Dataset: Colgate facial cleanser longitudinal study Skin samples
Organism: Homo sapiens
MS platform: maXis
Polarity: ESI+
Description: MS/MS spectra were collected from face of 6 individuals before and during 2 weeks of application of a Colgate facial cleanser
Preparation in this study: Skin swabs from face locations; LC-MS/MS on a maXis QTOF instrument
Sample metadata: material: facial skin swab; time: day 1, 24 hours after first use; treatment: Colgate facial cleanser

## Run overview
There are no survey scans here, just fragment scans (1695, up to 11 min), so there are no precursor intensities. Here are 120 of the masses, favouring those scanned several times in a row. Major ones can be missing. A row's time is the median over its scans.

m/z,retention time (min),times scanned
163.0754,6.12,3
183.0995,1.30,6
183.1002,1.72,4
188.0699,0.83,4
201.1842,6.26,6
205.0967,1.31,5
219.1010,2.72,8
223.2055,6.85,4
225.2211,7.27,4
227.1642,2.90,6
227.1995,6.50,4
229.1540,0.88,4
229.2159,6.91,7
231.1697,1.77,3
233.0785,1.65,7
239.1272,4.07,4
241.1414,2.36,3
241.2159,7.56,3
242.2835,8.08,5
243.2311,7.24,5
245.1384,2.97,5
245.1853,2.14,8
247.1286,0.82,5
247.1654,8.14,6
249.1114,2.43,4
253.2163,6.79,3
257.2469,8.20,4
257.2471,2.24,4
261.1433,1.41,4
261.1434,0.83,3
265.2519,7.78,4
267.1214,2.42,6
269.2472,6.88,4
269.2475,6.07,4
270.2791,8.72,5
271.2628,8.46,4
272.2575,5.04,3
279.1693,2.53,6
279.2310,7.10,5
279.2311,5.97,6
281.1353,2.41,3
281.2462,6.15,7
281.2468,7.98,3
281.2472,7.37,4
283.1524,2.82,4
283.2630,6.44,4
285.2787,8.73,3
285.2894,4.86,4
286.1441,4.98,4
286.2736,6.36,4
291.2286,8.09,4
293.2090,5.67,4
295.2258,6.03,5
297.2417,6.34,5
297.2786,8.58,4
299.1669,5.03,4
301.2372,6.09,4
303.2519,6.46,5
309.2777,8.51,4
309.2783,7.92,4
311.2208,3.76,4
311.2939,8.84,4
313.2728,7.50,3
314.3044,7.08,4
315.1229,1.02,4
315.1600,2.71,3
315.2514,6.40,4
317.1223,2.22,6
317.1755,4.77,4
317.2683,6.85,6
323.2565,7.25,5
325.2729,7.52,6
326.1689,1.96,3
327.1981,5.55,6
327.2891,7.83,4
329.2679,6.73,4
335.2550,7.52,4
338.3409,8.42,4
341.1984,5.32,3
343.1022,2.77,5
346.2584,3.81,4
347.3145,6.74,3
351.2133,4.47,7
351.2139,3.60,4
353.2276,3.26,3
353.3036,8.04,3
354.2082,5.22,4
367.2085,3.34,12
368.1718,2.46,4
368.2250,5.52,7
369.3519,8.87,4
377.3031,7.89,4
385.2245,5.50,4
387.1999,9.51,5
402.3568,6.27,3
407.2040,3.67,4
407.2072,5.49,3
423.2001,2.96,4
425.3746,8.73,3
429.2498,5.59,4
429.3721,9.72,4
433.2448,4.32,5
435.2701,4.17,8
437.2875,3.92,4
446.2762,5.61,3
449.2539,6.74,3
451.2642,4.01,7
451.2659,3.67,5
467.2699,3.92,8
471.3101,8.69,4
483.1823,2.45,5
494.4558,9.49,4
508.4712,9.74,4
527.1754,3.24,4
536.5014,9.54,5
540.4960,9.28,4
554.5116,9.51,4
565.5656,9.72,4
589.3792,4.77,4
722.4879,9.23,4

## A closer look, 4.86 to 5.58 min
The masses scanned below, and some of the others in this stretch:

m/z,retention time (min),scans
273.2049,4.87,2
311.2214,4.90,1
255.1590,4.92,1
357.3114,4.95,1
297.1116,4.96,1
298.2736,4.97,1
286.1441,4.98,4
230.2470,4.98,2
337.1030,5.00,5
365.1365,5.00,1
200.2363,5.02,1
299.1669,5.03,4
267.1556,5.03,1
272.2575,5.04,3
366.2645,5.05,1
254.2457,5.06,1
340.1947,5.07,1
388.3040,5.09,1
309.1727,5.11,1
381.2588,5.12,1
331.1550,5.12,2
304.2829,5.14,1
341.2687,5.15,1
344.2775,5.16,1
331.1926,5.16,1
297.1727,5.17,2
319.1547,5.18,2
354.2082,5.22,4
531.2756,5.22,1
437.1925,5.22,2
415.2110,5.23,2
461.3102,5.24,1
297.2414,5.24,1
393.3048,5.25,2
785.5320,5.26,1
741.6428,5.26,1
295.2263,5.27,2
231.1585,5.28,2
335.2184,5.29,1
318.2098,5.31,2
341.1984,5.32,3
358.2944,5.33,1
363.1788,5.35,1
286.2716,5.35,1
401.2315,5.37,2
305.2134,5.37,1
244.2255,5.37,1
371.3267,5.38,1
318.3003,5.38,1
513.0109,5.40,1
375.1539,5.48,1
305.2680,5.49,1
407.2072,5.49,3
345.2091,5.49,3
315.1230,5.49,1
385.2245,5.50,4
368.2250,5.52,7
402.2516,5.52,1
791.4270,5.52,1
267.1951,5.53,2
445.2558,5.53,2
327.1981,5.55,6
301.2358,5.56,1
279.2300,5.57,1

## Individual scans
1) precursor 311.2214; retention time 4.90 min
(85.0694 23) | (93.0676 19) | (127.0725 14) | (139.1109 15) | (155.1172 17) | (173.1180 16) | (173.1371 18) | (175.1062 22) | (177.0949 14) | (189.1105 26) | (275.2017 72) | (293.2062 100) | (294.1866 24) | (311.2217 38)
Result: Composition C18H31O4+; not identified further.

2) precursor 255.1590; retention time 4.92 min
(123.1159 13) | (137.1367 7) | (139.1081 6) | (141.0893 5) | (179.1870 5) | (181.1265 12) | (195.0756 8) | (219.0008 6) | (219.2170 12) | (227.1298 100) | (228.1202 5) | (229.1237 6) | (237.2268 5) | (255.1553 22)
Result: Ion formula probably C14H23O4+. This scan alone may not settle the call.

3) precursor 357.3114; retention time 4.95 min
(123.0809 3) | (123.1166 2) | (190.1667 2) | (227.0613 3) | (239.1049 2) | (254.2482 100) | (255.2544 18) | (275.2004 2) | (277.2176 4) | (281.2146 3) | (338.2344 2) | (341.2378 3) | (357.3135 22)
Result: Tentatively carboxymethyl-dimethyl-[3-(tridecanoylamino)propyl]azanium, CCCCCCCCCCCCC(=O)NCCC[N+](C)(C)CC(=O)[O-] or a related isomer (C20H40N2O3, [M+H]+). Confidence 0.61.
Fragment ions:
- 254.2482: C16H32NO+
- 357.3135: C20H41N2O3+ (precursor)

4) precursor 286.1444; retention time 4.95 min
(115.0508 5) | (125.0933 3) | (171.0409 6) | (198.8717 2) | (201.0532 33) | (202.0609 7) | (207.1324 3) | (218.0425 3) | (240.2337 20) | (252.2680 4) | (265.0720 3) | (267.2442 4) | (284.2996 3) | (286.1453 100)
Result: Composition C17H20NO3+; not identified further.

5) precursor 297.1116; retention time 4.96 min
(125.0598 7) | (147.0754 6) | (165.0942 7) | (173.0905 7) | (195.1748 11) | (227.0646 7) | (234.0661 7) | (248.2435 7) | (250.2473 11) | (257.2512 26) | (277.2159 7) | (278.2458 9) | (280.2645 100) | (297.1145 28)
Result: Ion formula probably C18H17O4+. Another ion of the same compound would help confirm this. Much of the strong signal is not assigned to this ion.

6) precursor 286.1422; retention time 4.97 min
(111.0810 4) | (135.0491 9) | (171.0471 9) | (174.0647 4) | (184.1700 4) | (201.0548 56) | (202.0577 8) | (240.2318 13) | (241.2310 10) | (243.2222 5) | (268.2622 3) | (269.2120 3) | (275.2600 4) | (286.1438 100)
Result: Composition C17H20NO3+; not identified further. Confidence 0.95. Class: Benzodioxoles. This scan alone may not settle the call.
Fragment ions:
- 111.0810: C7H11O+
- 201.0548: C12H9O3+
- 286.1438: C17H20NO3+ (precursor)

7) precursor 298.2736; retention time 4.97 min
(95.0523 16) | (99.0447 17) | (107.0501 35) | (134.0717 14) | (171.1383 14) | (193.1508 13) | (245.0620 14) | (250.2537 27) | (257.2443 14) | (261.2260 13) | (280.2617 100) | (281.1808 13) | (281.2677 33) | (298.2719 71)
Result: Composition C18H36NO2+; not identified further.

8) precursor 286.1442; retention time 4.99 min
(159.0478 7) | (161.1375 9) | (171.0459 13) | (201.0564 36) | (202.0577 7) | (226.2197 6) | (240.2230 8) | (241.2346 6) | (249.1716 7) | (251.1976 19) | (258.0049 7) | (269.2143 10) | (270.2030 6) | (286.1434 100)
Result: Composition C17H20NO3+; not identified further. This scan alone may not settle the call.

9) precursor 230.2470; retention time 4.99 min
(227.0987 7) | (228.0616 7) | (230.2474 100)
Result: Composition C14H32NO+; not identified further. This scan alone may not settle the call.

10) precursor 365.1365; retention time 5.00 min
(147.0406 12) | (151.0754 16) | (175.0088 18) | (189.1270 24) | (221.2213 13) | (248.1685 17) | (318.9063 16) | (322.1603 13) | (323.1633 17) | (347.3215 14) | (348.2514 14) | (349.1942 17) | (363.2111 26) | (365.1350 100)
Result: Ion formula probably C20H22NaO5+. Another ion of the same compound would help confirm this.

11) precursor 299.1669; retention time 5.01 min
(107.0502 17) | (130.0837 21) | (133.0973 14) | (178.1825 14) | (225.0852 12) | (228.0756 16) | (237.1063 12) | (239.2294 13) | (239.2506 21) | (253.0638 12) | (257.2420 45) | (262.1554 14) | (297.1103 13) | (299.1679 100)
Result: Fragments with one fitting formula: 107.0502 C7H7O+.

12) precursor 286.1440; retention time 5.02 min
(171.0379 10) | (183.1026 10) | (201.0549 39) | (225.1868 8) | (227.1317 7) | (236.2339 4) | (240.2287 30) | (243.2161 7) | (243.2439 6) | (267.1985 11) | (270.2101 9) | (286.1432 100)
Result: [M+H]+ of C17H19NO3; best candidate, uncertain: Piperine, O=C(C=CC=Cc1ccc2c(c1)OCO2)N1CCCCC1.

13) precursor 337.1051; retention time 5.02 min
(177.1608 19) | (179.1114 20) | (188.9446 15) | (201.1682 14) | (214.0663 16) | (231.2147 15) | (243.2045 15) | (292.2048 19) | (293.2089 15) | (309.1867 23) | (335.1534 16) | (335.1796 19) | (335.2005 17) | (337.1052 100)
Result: Ion formula probably C18H18NaO5+. Another ion of the same compound would help confirm this. Much of the strong signal is not assigned to this ion.

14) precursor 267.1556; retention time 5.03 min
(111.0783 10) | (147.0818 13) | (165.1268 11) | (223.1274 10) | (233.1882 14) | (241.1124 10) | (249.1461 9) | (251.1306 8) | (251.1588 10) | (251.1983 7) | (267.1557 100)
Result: Ion formula probably C13H24NaO4+. This scan alone may not settle the call.

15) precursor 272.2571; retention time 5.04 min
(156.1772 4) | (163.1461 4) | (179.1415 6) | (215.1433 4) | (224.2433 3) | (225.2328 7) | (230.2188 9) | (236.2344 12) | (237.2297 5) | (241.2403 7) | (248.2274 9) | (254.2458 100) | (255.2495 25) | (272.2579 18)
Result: Ion C16H34NO2+, likely [M+H]+ of C16H33NO2; structure open. This scan alone may not settle the call. Confidence 0.78.
Possible structures for C16H33NO2 [M+H]+ (probability):
- 3-dehydrohexadecasphinganine, CCCCCCCCCCCCCC(=O)C(N)CO (0.14)
- not listed (0.86)
Fragment ions:
- 254.2458: C16H32NO+
- 272.2579: C16H34NO2+ (precursor)

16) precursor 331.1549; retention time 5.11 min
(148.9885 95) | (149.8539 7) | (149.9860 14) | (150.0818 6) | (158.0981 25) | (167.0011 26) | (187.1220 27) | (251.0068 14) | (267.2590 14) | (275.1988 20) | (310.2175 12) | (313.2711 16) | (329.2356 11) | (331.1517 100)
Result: Ion formula probably C14H28NaO5S+. This scan alone may not settle the call.

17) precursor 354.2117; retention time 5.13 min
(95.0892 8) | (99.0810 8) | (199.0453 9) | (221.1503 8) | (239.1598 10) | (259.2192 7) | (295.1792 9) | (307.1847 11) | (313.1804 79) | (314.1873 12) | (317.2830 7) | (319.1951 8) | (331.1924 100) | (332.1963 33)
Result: Fragments with one fitting formula: 99.0810 C6H11O+.

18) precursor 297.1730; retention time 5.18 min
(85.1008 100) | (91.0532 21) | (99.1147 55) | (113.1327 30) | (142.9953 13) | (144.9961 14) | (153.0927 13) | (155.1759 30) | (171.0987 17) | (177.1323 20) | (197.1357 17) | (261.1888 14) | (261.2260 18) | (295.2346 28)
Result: Fragments with one fitting formula: 113.1327 C8H17+, 85.1008 C6H13+.

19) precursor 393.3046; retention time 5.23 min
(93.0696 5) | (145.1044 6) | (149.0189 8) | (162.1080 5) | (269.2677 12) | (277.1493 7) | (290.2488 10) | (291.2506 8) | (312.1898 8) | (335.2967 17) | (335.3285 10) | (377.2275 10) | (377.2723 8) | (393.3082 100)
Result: Ion formula probably C21H42N2NaO3+. This scan alone may not settle the call.

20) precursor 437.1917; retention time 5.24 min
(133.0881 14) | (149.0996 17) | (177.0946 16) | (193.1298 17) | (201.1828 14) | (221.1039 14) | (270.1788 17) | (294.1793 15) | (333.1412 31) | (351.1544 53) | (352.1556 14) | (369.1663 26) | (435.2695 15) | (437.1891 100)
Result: Ion formula probably C24H30NaO6+. This scan alone may not settle the call.

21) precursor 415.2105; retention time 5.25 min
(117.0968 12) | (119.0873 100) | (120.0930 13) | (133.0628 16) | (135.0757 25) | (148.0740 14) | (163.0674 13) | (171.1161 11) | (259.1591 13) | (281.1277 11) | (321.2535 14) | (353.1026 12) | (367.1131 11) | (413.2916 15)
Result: Ion C24H31O6+, likely [M+H]+ of C24H30O6; structure open. Much of the strong signal is not assigned to this ion.

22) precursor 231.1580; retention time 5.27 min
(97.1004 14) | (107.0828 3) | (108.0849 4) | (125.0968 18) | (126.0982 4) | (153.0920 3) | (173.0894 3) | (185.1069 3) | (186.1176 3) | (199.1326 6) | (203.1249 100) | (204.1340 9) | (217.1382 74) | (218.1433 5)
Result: Ion formula probably C12H23O4+. This scan alone may not settle the call. Much of the strong signal is not assigned to this ion.

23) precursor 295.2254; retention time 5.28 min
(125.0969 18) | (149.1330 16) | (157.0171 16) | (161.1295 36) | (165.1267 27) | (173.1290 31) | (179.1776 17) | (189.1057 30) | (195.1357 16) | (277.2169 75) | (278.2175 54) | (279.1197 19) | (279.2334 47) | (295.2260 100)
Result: Composition C18H31O3+; not identified further.

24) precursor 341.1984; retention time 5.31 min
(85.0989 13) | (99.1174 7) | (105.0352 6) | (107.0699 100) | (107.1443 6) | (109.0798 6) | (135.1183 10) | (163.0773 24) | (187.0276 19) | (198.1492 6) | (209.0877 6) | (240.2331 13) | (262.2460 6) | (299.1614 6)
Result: Tentatively 2-(2-undecoxyethoxy)ethyl hydrogen sulfate, CCCCCCCCCCCOCCOCCOS(=O)(=O)O or a related isomer (C15H32O6S, [M+H]+). Confidence 0.54. Class: Organic sulfuric acids and derivatives. This scan alone may not settle the call.
Fragment ions:
- 99.1174: C7H15+
- 107.0699: C4H11O3+
- 163.0773: C7H15O2S+
- 187.0276: C4H11O6S+

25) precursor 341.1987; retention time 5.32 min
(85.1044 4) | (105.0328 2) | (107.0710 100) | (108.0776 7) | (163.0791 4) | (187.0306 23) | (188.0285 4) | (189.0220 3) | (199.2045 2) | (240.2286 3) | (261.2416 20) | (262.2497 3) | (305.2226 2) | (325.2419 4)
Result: Tentatively 2-(2-undecoxyethoxy)ethyl hydrogen sulfate, CCCCCCCCCCCOCCOCCOS(=O)(=O)O or a related isomer (C15H32O6S, [M+H]+). Confidence 0.59. Class: Organic sulfuric acids and derivatives. This scan alone may not settle the call.
Fragment ions:
- 107.0710: C4H11O3+
- 261.2416: C15H33O3+

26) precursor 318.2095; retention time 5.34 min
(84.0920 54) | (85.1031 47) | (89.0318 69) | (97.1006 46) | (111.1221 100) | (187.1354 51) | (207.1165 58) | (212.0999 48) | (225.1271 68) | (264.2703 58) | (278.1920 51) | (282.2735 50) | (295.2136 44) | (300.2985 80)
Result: Ion formula probably C16H32NO3S+. This scan alone may not settle the call. Much of the strong signal is not assigned to this ion.

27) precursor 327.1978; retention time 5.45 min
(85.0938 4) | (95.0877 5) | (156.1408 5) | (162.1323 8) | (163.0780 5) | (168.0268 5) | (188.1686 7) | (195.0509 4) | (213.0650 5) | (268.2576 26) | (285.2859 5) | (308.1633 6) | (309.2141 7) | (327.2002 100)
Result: Ion formula probably C18H31O3S+. This scan alone may not settle the call.

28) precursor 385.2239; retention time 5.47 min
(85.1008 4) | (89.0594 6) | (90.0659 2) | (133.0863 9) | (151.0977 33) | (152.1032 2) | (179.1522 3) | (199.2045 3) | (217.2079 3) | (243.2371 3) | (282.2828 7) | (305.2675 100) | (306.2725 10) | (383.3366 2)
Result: Tentatively 2-[2-(2-undecoxyethoxy)ethoxy]ethyl hydrogen sulfate, CCCCCCCCCCCOCCOCCOCCOS(=O)(=O)O or a related isomer (C17H36O7S, [M+H]+). Confidence 0.62. Class: Organic sulfuric acids and derivatives. This scan alone may not settle the call.
Fragment ions:
- 89.0594: C4H9O2+
- 133.0863: C6H13O3+
- 305.2675: C17H37O4+

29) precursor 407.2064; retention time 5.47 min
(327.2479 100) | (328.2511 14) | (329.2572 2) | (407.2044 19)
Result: Comes out with scan 28, and together they fit one molecule, C17H36O7S, as [M+H]+ there and [M+Na]+ here. The ion is then C17H36NaO7S+.
Possible structures for C17H36O7S [M+Na]+ (probability):
- 2-[2-(2-undecoxyethoxy)ethoxy]ethyl hydrogen sulfate, CCCCCCCCCCCOCCOCCOCCOS(=O)(=O)O (0.46)
- not listed (0.54)
Fragment ions:
- 327.2479: C17H36NaO4+
- 407.2044: C17H36NaO7S+ (precursor)

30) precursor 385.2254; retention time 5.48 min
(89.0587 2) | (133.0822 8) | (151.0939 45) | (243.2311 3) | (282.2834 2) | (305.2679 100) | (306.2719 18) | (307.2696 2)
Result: Tentatively 2-[2-(2-undecoxyethoxy)ethoxy]ethyl hydrogen sulfate, CCCCCCCCCCCOCCOCCOCCOS(=O)(=O)O or a related isomer (C17H36O7S, [M+H]+). Confidence 0.62. Class: Organic sulfuric acids and derivatives. This scan alone may not settle the call.
Fragment ions:
- 305.2679: C17H37O4+

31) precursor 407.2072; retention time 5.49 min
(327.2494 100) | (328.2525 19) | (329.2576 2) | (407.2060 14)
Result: Appears at about the same time as scan 28, and the two masses fit one molecule, C17H36O7S, as [M+H]+ there and [M+Na]+ here. The ion is then C17H36NaO7S+.
Possible structures for C17H36O7S [M+Na]+ (probability):
- 2-[2-(2-undecoxyethoxy)ethoxy]ethyl hydrogen sulfate, CCCCCCCCCCCOCCOCCOCCOS(=O)(=O)O (0.46)
- not listed (0.54)
Fragment ions:
- 327.2494: C17H36NaO4+
- 407.2060: C17H36NaO7S+ (precursor)

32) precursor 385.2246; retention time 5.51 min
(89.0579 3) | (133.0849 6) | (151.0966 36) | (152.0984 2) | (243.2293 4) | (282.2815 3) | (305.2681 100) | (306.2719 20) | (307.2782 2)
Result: Tentatively 2-[2-(2-undecoxyethoxy)ethoxy]ethyl hydrogen sulfate, CCCCCCCCCCCOCCOCCOCCOS(=O)(=O)O or a related isomer (C17H36O7S, [M+H]+). Confidence 0.62. Class: Organic sulfuric acids and derivatives.
Fragment ions:
- 133.0849: C6H13O3+
- 151.0966: C6H15O4+
- 305.2681: C17H37O4+

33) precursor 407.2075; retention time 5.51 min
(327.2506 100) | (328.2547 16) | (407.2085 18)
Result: Appears at about the same time as scan 28, and the two masses fit one molecule, C17H36O7S, as [M+H]+ there and [M+Na]+ here. The ion is then C17H36NaO7S+.
Possible structures for C17H36O7S [M+Na]+ (probability):
- 2-[2-(2-undecoxyethoxy)ethoxy]ethyl hydrogen sulfate, CCCCCCCCCCCOCCOCCOCCOS(=O)(=O)O (0.46)
- not listed (0.54)
Fragment ions:
- 327.2506: C17H36NaO4+
- 407.2085: C17H36NaO7S+ (precursor)

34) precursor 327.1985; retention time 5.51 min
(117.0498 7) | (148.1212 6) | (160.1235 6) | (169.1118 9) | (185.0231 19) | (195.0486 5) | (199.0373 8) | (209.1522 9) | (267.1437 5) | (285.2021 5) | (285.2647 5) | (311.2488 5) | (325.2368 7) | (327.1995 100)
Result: Ion formula probably C18H31O3S+. This scan alone may not settle the call.

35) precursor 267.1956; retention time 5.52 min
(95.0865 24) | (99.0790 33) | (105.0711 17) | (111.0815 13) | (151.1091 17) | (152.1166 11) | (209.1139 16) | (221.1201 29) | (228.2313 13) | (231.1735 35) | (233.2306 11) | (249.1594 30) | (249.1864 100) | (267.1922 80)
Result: Formula candidates: C16H27O3+ 0.91. The first would be C16H26O3 as [M+H]+. If C16H27O3+: assigned ions: 249.1864 C16H25O2+, 231.1735 C16H23O+, 111.0815 C7H11O+, 99.0790 C6H11O+, 95.0865 C7H11+. Precursor loses H2O to 249.1864, 2 H2O to 231.1735.

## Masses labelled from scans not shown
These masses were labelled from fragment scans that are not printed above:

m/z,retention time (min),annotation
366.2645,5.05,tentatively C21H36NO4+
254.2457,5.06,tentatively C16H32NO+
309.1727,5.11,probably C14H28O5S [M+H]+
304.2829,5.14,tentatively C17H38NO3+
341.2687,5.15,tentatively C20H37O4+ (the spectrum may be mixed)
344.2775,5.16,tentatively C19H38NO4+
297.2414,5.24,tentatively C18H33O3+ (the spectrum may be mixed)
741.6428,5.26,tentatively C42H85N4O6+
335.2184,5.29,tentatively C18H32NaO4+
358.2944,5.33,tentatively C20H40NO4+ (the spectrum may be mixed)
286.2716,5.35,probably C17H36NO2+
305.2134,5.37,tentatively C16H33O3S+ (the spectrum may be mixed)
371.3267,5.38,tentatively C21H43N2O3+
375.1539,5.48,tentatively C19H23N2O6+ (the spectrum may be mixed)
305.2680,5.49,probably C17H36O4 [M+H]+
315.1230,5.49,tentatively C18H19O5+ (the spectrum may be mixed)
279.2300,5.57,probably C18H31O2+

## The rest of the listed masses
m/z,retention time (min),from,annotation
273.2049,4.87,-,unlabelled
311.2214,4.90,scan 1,probably C18H31O4+
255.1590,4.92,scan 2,tentatively C14H23O4+
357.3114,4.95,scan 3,"tentatively carboxymethyl-dimethyl-[3-(tridecanoylamino)propyl]azanium or an isomer, C20H40N2O3 [M+H]+, usually a lab contaminant"
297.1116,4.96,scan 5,tentatively C18H17O4+ (the spectrum may be mixed)
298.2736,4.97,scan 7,probably C18H36NO2+
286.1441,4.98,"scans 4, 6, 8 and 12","tentatively Piperine, C17H19NO3 [M+H]+"
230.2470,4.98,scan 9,probably C14H32NO+
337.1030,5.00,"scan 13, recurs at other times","tentatively C18H18NaO5+ (the spectrum may be mixed) (perhaps background, or a peak's tail)"
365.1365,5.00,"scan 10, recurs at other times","tentatively C20H22NaO5+ (perhaps background, or a peak's tail)"
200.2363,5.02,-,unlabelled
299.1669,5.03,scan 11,unlabelled
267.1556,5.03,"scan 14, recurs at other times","tentatively C13H24NaO4+ (perhaps background, or a peak's tail)"
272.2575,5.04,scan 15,probably C16H33NO2 [M+H]+
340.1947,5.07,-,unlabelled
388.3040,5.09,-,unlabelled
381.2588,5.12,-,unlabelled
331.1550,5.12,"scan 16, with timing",probably [M+Na]+ of the molecule that gives 309.1727 (C14H28O5S)
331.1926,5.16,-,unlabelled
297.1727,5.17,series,"probably a PEG-type polymer or detergent, one of a series 44.026 Da apart in neutral mass"
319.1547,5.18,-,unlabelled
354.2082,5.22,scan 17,unlabelled
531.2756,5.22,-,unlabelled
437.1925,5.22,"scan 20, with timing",probably [M+Na]+ of the molecule that gives 415.2110 (C24H30O6)
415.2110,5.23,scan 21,probably C24H30O6 [M+H]+ (the spectrum may be mixed)
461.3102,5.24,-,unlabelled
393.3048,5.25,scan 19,tentatively C21H42N2NaO3+
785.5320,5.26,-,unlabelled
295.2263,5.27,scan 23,probably C18H31O3+
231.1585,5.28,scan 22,tentatively C12H23O4+ (the spectrum may be mixed)
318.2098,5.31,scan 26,tentatively C16H32NO3S+ (the spectrum may be mixed)
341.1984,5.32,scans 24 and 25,"tentatively 2-(2-undecoxyethoxy)ethyl hydrogen sulfate or an isomer, C15H32O6S [M+H]+, usually a lab contaminant"
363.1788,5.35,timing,"probably [M+Na]+ of the molecule that gives 341.1984 (tentatively 2-(2-undecoxyethoxy)ethyl hydrogen sulfate or an isomer), usually a lab contaminant"
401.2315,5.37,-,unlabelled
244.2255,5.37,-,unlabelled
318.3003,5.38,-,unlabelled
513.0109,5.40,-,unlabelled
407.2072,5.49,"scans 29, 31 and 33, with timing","probably [M+Na]+ of the molecule that gives 385.2245 (C17H36O7S), usually a lab contaminant"
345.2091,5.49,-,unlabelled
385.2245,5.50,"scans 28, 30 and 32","tentatively 2-[2-(2-undecoxyethoxy)ethoxy]ethyl hydrogen sulfate or an isomer, C17H36O7S [M+H]+, usually a lab contaminant"
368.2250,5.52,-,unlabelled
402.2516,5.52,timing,"probably [M+NH4]+ of the molecule that gives 385.2245 (C17H36O7S), usually a lab contaminant"
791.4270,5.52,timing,"probably [2M+Na]+ of the molecule that gives 385.2245 (C17H36O7S), usually a lab contaminant"
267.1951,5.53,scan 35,unlabelled
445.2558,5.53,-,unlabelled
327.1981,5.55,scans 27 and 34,tentatively C18H31O3S+
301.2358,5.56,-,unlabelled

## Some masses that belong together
- At 5.11 min, 2 masses probably come from one molecule, C14H28O5S: 309.1727 [M+H]+ and 331.1550 [M+Na]+.
- At 5.23 min, 2 masses probably come from one molecule, C24H30O6: 415.2110 [M+H]+ and 437.1925 [M+Na]+.
- At 5.32 min, 2 masses probably come from one molecule, tentatively 2-(2-undecoxyethoxy)ethyl hydrogen sulfate or an isomer (C15H32O6S), usually a lab contaminant: 341.1984 [M+H]+ and 363.1788 [M+Na]+.
- At 5.50 min, 4 masses probably come from one molecule, tentatively 2-[2-(2-undecoxyethoxy)ethoxy]ethyl hydrogen sulfate or an isomer (C17H36O7S), usually a lab contaminant: 385.2245 [M+H]+, 407.2072 [M+Na]+, 402.2516 [M+NH4]+ and 791.4270 [2M+Na]+.